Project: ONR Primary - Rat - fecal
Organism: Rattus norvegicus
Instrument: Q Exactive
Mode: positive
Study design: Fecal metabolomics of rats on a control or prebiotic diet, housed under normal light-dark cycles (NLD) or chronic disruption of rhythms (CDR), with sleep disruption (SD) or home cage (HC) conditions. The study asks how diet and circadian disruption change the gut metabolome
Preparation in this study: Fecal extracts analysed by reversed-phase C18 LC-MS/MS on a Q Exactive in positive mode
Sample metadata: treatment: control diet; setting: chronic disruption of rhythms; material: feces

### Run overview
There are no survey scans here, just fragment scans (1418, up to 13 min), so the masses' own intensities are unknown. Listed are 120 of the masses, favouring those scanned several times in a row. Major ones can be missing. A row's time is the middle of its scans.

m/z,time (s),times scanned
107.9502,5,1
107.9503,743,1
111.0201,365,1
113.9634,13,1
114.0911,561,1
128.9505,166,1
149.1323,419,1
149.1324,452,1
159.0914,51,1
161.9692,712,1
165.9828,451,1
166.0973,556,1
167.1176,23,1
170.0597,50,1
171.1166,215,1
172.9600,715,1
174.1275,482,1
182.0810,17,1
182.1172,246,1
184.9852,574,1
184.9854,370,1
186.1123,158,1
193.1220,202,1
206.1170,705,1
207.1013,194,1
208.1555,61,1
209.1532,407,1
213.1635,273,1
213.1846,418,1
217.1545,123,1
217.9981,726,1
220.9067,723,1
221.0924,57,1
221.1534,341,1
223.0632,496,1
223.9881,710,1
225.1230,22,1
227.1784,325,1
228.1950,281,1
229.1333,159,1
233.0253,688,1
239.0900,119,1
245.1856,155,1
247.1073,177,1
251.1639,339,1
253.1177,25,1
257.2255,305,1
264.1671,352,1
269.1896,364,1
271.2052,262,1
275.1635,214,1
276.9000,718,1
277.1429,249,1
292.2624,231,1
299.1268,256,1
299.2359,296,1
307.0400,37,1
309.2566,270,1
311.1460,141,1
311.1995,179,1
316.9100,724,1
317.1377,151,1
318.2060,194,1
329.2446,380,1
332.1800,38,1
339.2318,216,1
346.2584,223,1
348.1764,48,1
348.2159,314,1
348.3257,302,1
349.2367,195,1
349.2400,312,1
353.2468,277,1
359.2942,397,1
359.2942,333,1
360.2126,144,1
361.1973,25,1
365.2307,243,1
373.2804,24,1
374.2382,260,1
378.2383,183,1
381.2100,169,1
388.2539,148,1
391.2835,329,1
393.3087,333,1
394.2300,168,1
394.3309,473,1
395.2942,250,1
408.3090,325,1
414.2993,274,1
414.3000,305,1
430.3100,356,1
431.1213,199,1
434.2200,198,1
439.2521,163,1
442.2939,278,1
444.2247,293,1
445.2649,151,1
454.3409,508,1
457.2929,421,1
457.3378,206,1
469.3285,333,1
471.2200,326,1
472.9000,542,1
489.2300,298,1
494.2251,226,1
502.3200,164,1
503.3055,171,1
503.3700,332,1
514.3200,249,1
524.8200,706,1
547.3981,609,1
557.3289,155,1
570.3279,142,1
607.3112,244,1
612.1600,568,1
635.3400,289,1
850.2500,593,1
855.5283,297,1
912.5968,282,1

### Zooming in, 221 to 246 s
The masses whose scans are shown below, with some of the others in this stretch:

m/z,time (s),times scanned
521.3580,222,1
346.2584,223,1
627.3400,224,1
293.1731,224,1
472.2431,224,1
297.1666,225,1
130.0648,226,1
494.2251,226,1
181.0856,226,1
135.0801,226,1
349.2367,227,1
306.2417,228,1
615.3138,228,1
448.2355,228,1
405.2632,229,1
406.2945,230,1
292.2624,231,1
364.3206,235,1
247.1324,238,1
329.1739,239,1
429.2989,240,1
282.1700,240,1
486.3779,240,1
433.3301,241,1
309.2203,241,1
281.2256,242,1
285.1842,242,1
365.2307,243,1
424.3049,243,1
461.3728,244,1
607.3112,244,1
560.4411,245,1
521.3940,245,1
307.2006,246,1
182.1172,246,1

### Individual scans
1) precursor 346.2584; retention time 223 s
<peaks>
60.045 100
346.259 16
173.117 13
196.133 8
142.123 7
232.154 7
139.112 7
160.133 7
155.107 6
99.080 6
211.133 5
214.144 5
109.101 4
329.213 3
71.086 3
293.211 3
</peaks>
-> Likely formula C18H35NO5 ([M+H]+, ion C18H36NO5+). A better scan would help confirm this.
Peak assignments:
m/z 60.045 C2H6NO+
m/z 99.080 C6H11O+
m/z 139.112 C9H15O+
m/z 142.123 C8H16NO+
m/z 155.107 C9H15O2+
m/z 160.133 C8H18NO2+
m/z 173.117 C9H17O3+
m/z 214.144 C11H20NO3+
m/z 232.154 C11H22NO4+
m/z 346.259 precursor

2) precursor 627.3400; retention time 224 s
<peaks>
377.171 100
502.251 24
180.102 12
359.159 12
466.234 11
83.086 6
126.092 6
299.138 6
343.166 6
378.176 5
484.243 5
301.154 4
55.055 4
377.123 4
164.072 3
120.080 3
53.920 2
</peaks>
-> Best ion formula, uncertain: C33H47N4O8+.
Peak assignments:
m/z 83.086 C6H11+
m/z 126.092 C7H12NO+
m/z 180.102 C10H14NO2+
m/z 299.138 C17H19N2O3+
m/z 343.166 C19H23N2O4+
m/z 359.159 C19H23N2O5+
m/z 377.171 C19H25N2O6+
m/z 466.234 C26H32N3O5+
m/z 484.243 C26H34N3O6+

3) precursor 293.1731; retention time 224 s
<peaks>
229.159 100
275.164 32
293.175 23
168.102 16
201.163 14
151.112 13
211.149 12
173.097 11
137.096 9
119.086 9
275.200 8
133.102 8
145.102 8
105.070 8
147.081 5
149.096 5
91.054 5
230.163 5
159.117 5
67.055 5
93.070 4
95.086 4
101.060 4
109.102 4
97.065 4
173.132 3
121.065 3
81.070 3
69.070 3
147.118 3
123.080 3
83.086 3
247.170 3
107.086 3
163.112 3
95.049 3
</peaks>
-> Best ion formula, uncertain: C17H25O4+.
Peak assignments:
m/z 67.055 C5H7+
m/z 91.054 C7H7+
m/z 93.070 C7H9+
m/z 95.086 C7H11+
m/z 105.070 C8H9+
m/z 119.086 C9H11+
m/z 133.102 C10H13+
m/z 137.096 C9H13O+
m/z 145.102 C11H13+
m/z 147.081 C10H11O+
m/z 149.096 C10H13O+
m/z 151.112 C10H15O+
m/z 159.117 C12H15+
m/z 201.163 C15H21+
m/z 211.149 C16H19+
m/z 229.159 C16H21O+
m/z 275.164 C17H23O3+
m/z 293.175 precursor

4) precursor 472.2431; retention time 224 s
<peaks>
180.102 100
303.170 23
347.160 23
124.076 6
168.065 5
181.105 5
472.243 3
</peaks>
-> Best ion formula, uncertain: C25H34N3O6+. A better scan would help confirm this.
Peak assignments:
m/z 124.076 C7H10NO+
m/z 168.065 C8H10NO3+
m/z 180.102 C10H14NO2+
m/z 303.170 C17H23N2O3+
m/z 347.160 C18H23N2O5+
m/z 472.243 precursor

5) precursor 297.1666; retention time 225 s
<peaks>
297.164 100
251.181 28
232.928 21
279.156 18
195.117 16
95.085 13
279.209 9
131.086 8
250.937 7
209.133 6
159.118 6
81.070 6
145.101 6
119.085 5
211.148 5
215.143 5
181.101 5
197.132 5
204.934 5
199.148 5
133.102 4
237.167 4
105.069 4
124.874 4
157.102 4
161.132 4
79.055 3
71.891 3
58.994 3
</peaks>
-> Reads as inorganic or metal-containing ion. A better scan would help confirm this.

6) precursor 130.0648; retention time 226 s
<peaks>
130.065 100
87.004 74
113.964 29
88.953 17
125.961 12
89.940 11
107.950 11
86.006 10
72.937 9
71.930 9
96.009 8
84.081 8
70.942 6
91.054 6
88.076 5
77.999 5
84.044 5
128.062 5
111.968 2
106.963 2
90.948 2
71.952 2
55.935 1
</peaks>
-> Best ion formula, uncertain: C9H8N+. This ion alone may not settle the call. Much of the strong signal is not assigned to this ion.

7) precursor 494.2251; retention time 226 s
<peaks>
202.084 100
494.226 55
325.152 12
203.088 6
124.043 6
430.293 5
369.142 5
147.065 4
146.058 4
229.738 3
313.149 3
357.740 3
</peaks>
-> Best ion formula, uncertain: C25H33N3NaO6+. This ion alone may not settle the call.
Peak assignments:
m/z 202.084 C10H13NNaO2+
m/z 325.152 C17H22N2NaO3+
m/z 369.142 C18H22N2NaO5+
m/z 494.226 precursor

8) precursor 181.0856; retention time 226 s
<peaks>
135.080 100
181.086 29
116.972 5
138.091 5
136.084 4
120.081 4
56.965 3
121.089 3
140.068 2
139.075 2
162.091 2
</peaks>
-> Likely formula C10H12O3 ([M+H]+, ion C10H13O3+).
Peak assignments:
m/z 135.080 C9H11O+
m/z 181.086 precursor

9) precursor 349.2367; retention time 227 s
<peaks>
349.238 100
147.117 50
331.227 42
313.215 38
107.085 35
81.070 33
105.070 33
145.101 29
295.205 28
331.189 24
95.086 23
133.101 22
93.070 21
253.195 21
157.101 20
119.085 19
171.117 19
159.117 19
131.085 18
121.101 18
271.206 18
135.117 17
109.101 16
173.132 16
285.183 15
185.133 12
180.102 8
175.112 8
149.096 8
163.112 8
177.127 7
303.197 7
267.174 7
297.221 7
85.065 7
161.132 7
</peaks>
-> Tentatively Alfadolone, CC12CC(=O)C3C(CCC4CC(O)CCC43C)C1CCC2C(=O)CO or a related isomer (C21H32O4, [M+H]+).
Possible structures for C21H32O4 [M+H]+ (probability):
Alfadolone, CC12CC(=O)C3C(CCC4CC(O)CCC43C)C1CCC2C(=O)CO: 46%
CC(=O)C1(O)CCC2C3CCC4CC(O)CCC4(C)C3C(=O)CC21C: 20%
CC(=O)C1CCC2C3CCC4CC(O)C(O)CC4(C)C3C(=O)CC12C: 7%
none of these: 27%
Peak assignments:
m/z 81.070 C6H9+
m/z 85.065 C5H9O+
m/z 93.070 C7H9+
m/z 95.086 C7H11+
m/z 105.070 C8H9+
m/z 107.085 C8H11+
m/z 109.101 C8H13+
m/z 119.085 C9H11+
m/z 121.101 C9H13+
m/z 131.085 C10H11+
m/z 133.101 C10H13+
m/z 135.117 C10H15+
m/z 145.101 C11H13+
m/z 147.117 C11H15+
m/z 149.096 C10H13O+
m/z 157.101 C12H13+
m/z 159.117 C12H15+
m/z 161.132 C12H17+
m/z 163.112 C11H15O+
m/z 171.117 C13H15+
m/z 173.132 C13H17+
m/z 175.112 C12H15O+
m/z 177.127 C12H17O+
m/z 185.133 C14H17+
m/z 253.195 C19H25+
m/z 267.174 C19H23O+
m/z 271.206 C19H27O+
m/z 295.205 C21H27O+
m/z 313.215 C21H29O2+
m/z 331.227 C21H31O3+
m/z 349.238 precursor

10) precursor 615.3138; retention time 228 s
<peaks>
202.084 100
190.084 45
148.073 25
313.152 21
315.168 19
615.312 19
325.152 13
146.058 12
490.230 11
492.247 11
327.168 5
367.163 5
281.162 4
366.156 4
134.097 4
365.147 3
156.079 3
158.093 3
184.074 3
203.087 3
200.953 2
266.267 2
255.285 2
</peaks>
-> Tentatively Urobilinogen, CCC1=C(C)C(Cc2[nH]c(Cc3[nH]c(CC4NC(=O)C(C)=C4CC)c(C)c3CCC(=O)O)c(CCC(=O)O)c2C)NC1=O (C33H44N4O6, [M+Na]+).
Possible structures for C33H44N4O6 [M+Na]+ (probability):
Urobilinogen, CCC1=C(C)C(Cc2[nH]c(Cc3[nH]c(CC4NC(=O)C(C)=C4CC)c(C)c3CCC(=O)O)c(CCC(=O)O)c2C)NC1=O: 69%
CCC1=C(C)C(Cc2[nH]c(Cc3[nH]c(CC4NC(=O)C(CC)=C4C)c(C)c3CCC(=O)O)c(CCC(=O)O)c2C)NC1=O: 8%
none of these: 23%
Peak assignments:
m/z 146.058 C7H9NNaO+
m/z 148.073 C7H11NNaO+
m/z 190.084 C9H13NNaO2+
m/z 202.084 C10H13NNaO2+
m/z 313.152 C16H22N2NaO3+
m/z 315.168 C16H24N2NaO3+
m/z 325.152 C17H22N2NaO3+
m/z 327.168 C17H24N2NaO3+
m/z 367.163 C19H24N2NaO4+
m/z 490.230 C26H33N3NaO5+
m/z 492.247 C26H35N3NaO5+
m/z 615.312 precursor

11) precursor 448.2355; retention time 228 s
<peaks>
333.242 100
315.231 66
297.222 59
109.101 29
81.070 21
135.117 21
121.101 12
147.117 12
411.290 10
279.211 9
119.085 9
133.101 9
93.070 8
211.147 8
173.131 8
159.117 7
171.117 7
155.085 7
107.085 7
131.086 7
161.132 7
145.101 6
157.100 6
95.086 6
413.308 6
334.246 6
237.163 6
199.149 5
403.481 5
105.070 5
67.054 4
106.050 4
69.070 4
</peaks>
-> Likely formula C21H34O7S ([M+NH4]+, ion C21H38NO7S+). Much of the strong signal is not assigned to this ion.

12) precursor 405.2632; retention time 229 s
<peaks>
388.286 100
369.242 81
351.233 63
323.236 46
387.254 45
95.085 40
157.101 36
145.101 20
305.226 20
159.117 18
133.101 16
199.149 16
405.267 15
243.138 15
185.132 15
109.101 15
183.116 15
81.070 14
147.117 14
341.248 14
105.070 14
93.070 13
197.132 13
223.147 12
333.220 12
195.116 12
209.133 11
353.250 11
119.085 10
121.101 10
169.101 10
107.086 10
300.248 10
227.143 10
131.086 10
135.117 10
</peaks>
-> Likely formula C24H36O5 ([M+H]+, ion C24H37O5+). Likely class: Steroids and steroid derivatives.
Possible structures for C24H36O5 [M+H]+ (probability):
12alpha-hydroxy-3,7-diketocholanic acid, CC(CCC(=O)O)C1CCC2C3C(=O)CC4CC(=O)CCC4(C)C3CC(O)C12C: 15%
3alpha,12alpha-Dihydroxy-6-oxo-5beta-chol-7-en-24-oic Acid, CC(CCC(=O)O)C1CCC2C3=CC(=O)C4CC(O)CCC4(C)C3CC(O)C21C: 9%
6,7-diketolithocholic acid, CC(CCC(=O)O)C1CCC2C3C(=O)C(=O)C4CC(O)CCC4(C)C3CCC12C: 4%
3alpha-Hydroxy-1,7-dioxo-5beta-cholan-24-oic Acid, CC(CCC(=O)O)C1CCC2C3C(=O)CC4CC(O)CC(=O)C4(C)C3CCC12C: 4%
2beta,3beta-Dihydroxy-6-oxo-5alpha-chol-7-en-24-oic acid, CC(CCC(=O)O)C1CCC2C3=CC(=O)C4CC(O)C(O)CC4(C)C3CCC21C: 3%
none of these: 65%
Peak assignments:
m/z 81.070 C6H9+
m/z 93.070 C7H9+
m/z 95.085 C7H11+
m/z 105.070 C8H9+
m/z 107.086 C8H11+
m/z 109.101 C8H13+
m/z 119.085 C9H11+
m/z 121.101 C9H13+
m/z 131.086 C10H11+
m/z 133.101 C10H13+
m/z 135.117 C10H15+
m/z 145.101 C11H13+
m/z 147.117 C11H15+
m/z 157.101 C12H13+
m/z 159.117 C12H15+
m/z 169.101 C13H13+
m/z 183.116 C14H15+
m/z 185.132 C14H17+
m/z 195.116 C15H15+
m/z 197.132 C15H17+
m/z 199.149 C15H19+
m/z 209.133 C16H17+
m/z 227.143 C16H19O+
m/z 243.138 C16H19O2+
m/z 305.226 C23H29+
m/z 323.236 C23H31O+
m/z 333.220 C24H29O+
m/z 341.248 C23H33O2+
m/z 351.233 C24H31O2+
m/z 369.242 C24H33O3+
m/z 387.254 C24H35O4+
m/z 405.267 precursor

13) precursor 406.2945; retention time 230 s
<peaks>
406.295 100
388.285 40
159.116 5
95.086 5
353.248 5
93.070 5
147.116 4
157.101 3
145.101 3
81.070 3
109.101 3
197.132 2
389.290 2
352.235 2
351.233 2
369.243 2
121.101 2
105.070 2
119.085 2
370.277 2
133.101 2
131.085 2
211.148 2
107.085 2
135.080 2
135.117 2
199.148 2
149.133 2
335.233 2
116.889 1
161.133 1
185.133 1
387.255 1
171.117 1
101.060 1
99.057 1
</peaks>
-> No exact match. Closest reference: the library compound, COC(=O)CCC(C)C1CCC2C3CC(=O)C4CC(O)CCC4(C)C3CCC12C ([M+H]+ 405.2999), shifted by +0.9952 (+N -CH). So [M+H]+ of C24H39NO4. The link is tentative.
Peak assignments:
m/z 81.070 C6H9+
m/z 93.070 C7H9+
m/z 95.086 C7H11+
m/z 105.070 C8H9+
m/z 107.085 C8H11+
m/z 109.101 C8H13+
m/z 119.085 C9H11+
m/z 121.101 C9H13+
m/z 131.085 C10H11+
m/z 133.101 C10H13+
m/z 135.080 C9H11O+
m/z 135.117 C10H15+
m/z 145.101 C11H13+
m/z 147.116 C11H15+
m/z 149.133 C11H17+
m/z 157.101 C12H13+
m/z 159.116 C12H15+
m/z 161.133 C12H17+
m/z 171.117 C13H15+
m/z 185.133 C14H17+
m/z 199.148 C15H19+
m/z 388.285 C24H38NO3+
m/z 406.295 precursor

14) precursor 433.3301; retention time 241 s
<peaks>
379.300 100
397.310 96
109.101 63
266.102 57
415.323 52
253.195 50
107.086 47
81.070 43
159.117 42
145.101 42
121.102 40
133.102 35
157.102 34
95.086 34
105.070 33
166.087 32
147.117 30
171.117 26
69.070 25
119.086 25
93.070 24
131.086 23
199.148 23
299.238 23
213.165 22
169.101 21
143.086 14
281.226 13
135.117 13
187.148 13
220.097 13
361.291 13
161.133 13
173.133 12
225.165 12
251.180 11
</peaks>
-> Level 3: related to the [M+H-H2O]+ ion of cholic acid, CC(CCC(=O)O)C1CCC2C3C(O)CC4CC(O)CCC4(C)C3CC(O)C12C, with +C3H6 (+42.0470 Da). Ion formula C27H45O4+. The link is tentative.
Peak assignments:
m/z 69.070 C5H9+
m/z 81.070 C6H9+
m/z 93.070 C7H9+
m/z 95.086 C7H11+
m/z 105.070 C8H9+
m/z 107.086 C8H11+
m/z 109.101 C8H13+
m/z 119.086 C9H11+
m/z 121.102 C9H13+
m/z 131.086 C10H11+
m/z 133.102 C10H13+
m/z 135.117 C10H15+
m/z 143.086 C11H11+
m/z 145.101 C11H13+
m/z 147.117 C11H15+
m/z 157.102 C12H13+
m/z 159.117 C12H15+
m/z 161.133 C12H17+
m/z 171.117 C13H15+
m/z 173.133 C13H17+
m/z 187.148 C14H19+
m/z 199.148 C15H19+
m/z 225.165 C17H21+
m/z 379.300 C27H39O+
m/z 397.310 C27H41O2+

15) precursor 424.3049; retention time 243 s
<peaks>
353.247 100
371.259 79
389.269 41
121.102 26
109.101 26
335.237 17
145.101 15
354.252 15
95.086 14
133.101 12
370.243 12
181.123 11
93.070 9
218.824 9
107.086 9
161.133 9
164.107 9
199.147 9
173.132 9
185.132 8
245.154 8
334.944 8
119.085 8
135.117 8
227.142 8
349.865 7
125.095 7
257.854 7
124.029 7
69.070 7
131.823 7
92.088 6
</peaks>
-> Likely formula C24H38O5 ([M+NH4]+, ion C24H42NO5+).
Possible structures for C24H38O5 [M+NH4]+ (probability):
3-alpha-7-beta-12-keto, CC(CCC(=O)O)C1CCC2C3C(O)CC4CC(O)CCC4(C)C3CC(=O)C12C: 29%
CC(CCC(=O)O)C1CCC2C3C(O)CC4CC(O)CCC4(C)C3C(=O)CC12C: 7%
3alpha,9alpha-Dihydroxy-11-oxo-5beta-cholan-24-oic Acid, CC(CCC(=O)O)C1CCC2C3CCC4CC(O)CCC4(C)C3(O)C(=O)CC12C: 5%
CC(CCC(=O)O)C1CCC2C3C(=O)C(O)C4CC(O)CCC4(C)C3CCC12C: 5%
CC(CCC(=O)O)C1CCC2C3OC(=O)CC4CC(O)CCC4(C)C3CCC12C: 3%
none of these: 51%
Peak assignments:
m/z 69.070 C5H9+
m/z 93.070 C7H9+
m/z 95.086 C7H11+
m/z 107.086 C8H11+
m/z 109.101 C8H13+
m/z 119.085 C9H11+
m/z 121.102 C9H13+
m/z 133.101 C10H13+
m/z 135.117 C10H15+
m/z 145.101 C11H13+
m/z 161.133 C12H17+
m/z 164.107 C10H14NO+
m/z 173.132 C13H17+
m/z 181.123 C11H17O2+
m/z 185.132 C14H17+
m/z 335.237 C24H31O+
m/z 353.247 C24H33O2+
m/z 371.259 C24H35O3+
m/z 389.269 C24H37O4+

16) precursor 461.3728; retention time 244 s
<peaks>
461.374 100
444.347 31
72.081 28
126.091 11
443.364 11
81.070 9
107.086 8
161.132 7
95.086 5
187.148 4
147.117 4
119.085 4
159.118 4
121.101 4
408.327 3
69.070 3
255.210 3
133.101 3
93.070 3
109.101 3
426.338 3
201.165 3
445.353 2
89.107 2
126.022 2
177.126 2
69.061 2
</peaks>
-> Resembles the [M+H]+ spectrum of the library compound (CC(CCC(=O)NCCCCN)C1CCC2C3CCC4CC(O)CCC4(C)C3CCC12C, m/z 447.3945); the precursor differs by +O -H2. That gives C28H48N2O3 ([M+H]+). Treat the relationship as a lead only.
Peak assignments:
m/z 72.081 C4H10N+
m/z 81.070 C6H9+
m/z 89.107 C4H13N2+
m/z 93.070 C7H9+
m/z 95.086 C7H11+
m/z 107.086 C8H11+
m/z 109.101 C8H13+
m/z 119.085 C9H11+
m/z 121.101 C9H13+
m/z 126.091 C7H12NO+
m/z 133.101 C10H13+
m/z 147.117 C11H15+
m/z 159.118 C12H15+
m/z 161.132 C12H17+
m/z 187.148 C14H19+
m/z 426.338 C28H44NO2+
m/z 443.364 C28H47N2O2+
m/z 444.347 C28H46NO3+
m/z 461.374 precursor

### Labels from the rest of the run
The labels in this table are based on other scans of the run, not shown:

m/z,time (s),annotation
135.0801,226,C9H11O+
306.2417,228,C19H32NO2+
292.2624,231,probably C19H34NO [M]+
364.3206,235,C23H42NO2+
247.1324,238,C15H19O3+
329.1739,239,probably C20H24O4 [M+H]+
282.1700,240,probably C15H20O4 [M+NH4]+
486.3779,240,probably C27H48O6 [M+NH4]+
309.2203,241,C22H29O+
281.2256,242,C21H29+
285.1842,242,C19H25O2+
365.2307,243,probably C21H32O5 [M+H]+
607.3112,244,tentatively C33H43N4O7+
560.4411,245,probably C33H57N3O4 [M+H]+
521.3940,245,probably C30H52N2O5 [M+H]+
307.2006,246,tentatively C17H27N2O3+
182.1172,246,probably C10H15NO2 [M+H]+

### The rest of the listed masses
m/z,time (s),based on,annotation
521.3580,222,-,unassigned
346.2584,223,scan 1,probably C18H35NO5 [M+H]+
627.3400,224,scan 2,tentatively C33H47N4O8+
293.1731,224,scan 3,tentatively C17H25O4+
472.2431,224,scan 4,tentatively C25H34N3O6+
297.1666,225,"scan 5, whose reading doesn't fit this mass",unassigned
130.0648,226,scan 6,tentatively C9H8N+ (the spectrum may be mixed)
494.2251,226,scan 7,tentatively C25H33N3NaO6+
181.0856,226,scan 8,probably C10H12O3 [M+H]+
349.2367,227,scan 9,"tentatively Alfadolone or an isomer, C21H32O4 [M+H]+"
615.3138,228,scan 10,"tentatively Urobilinogen, C33H44N4O6 [M+Na]+"
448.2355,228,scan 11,probably C21H34O7S [M+NH4]+ (the spectrum may be mixed)
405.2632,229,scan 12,probably C24H36O5 [M+H]+
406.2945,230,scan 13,probably C24H39NO4 [M+H]+
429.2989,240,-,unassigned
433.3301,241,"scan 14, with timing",probably [M+H-2H2O]+ of the molecule that gives 486.3779 (C27H48O6)
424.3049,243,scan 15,probably C24H38O5 [M+NH4]+
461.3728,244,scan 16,probably C28H48N2O3 [M+H]+

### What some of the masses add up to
- At 240 s, 2 masses probably come from one molecule, C27H48O6: 486.3779 [M+NH4]+ and 433.3301 [M+H-2H2O]+.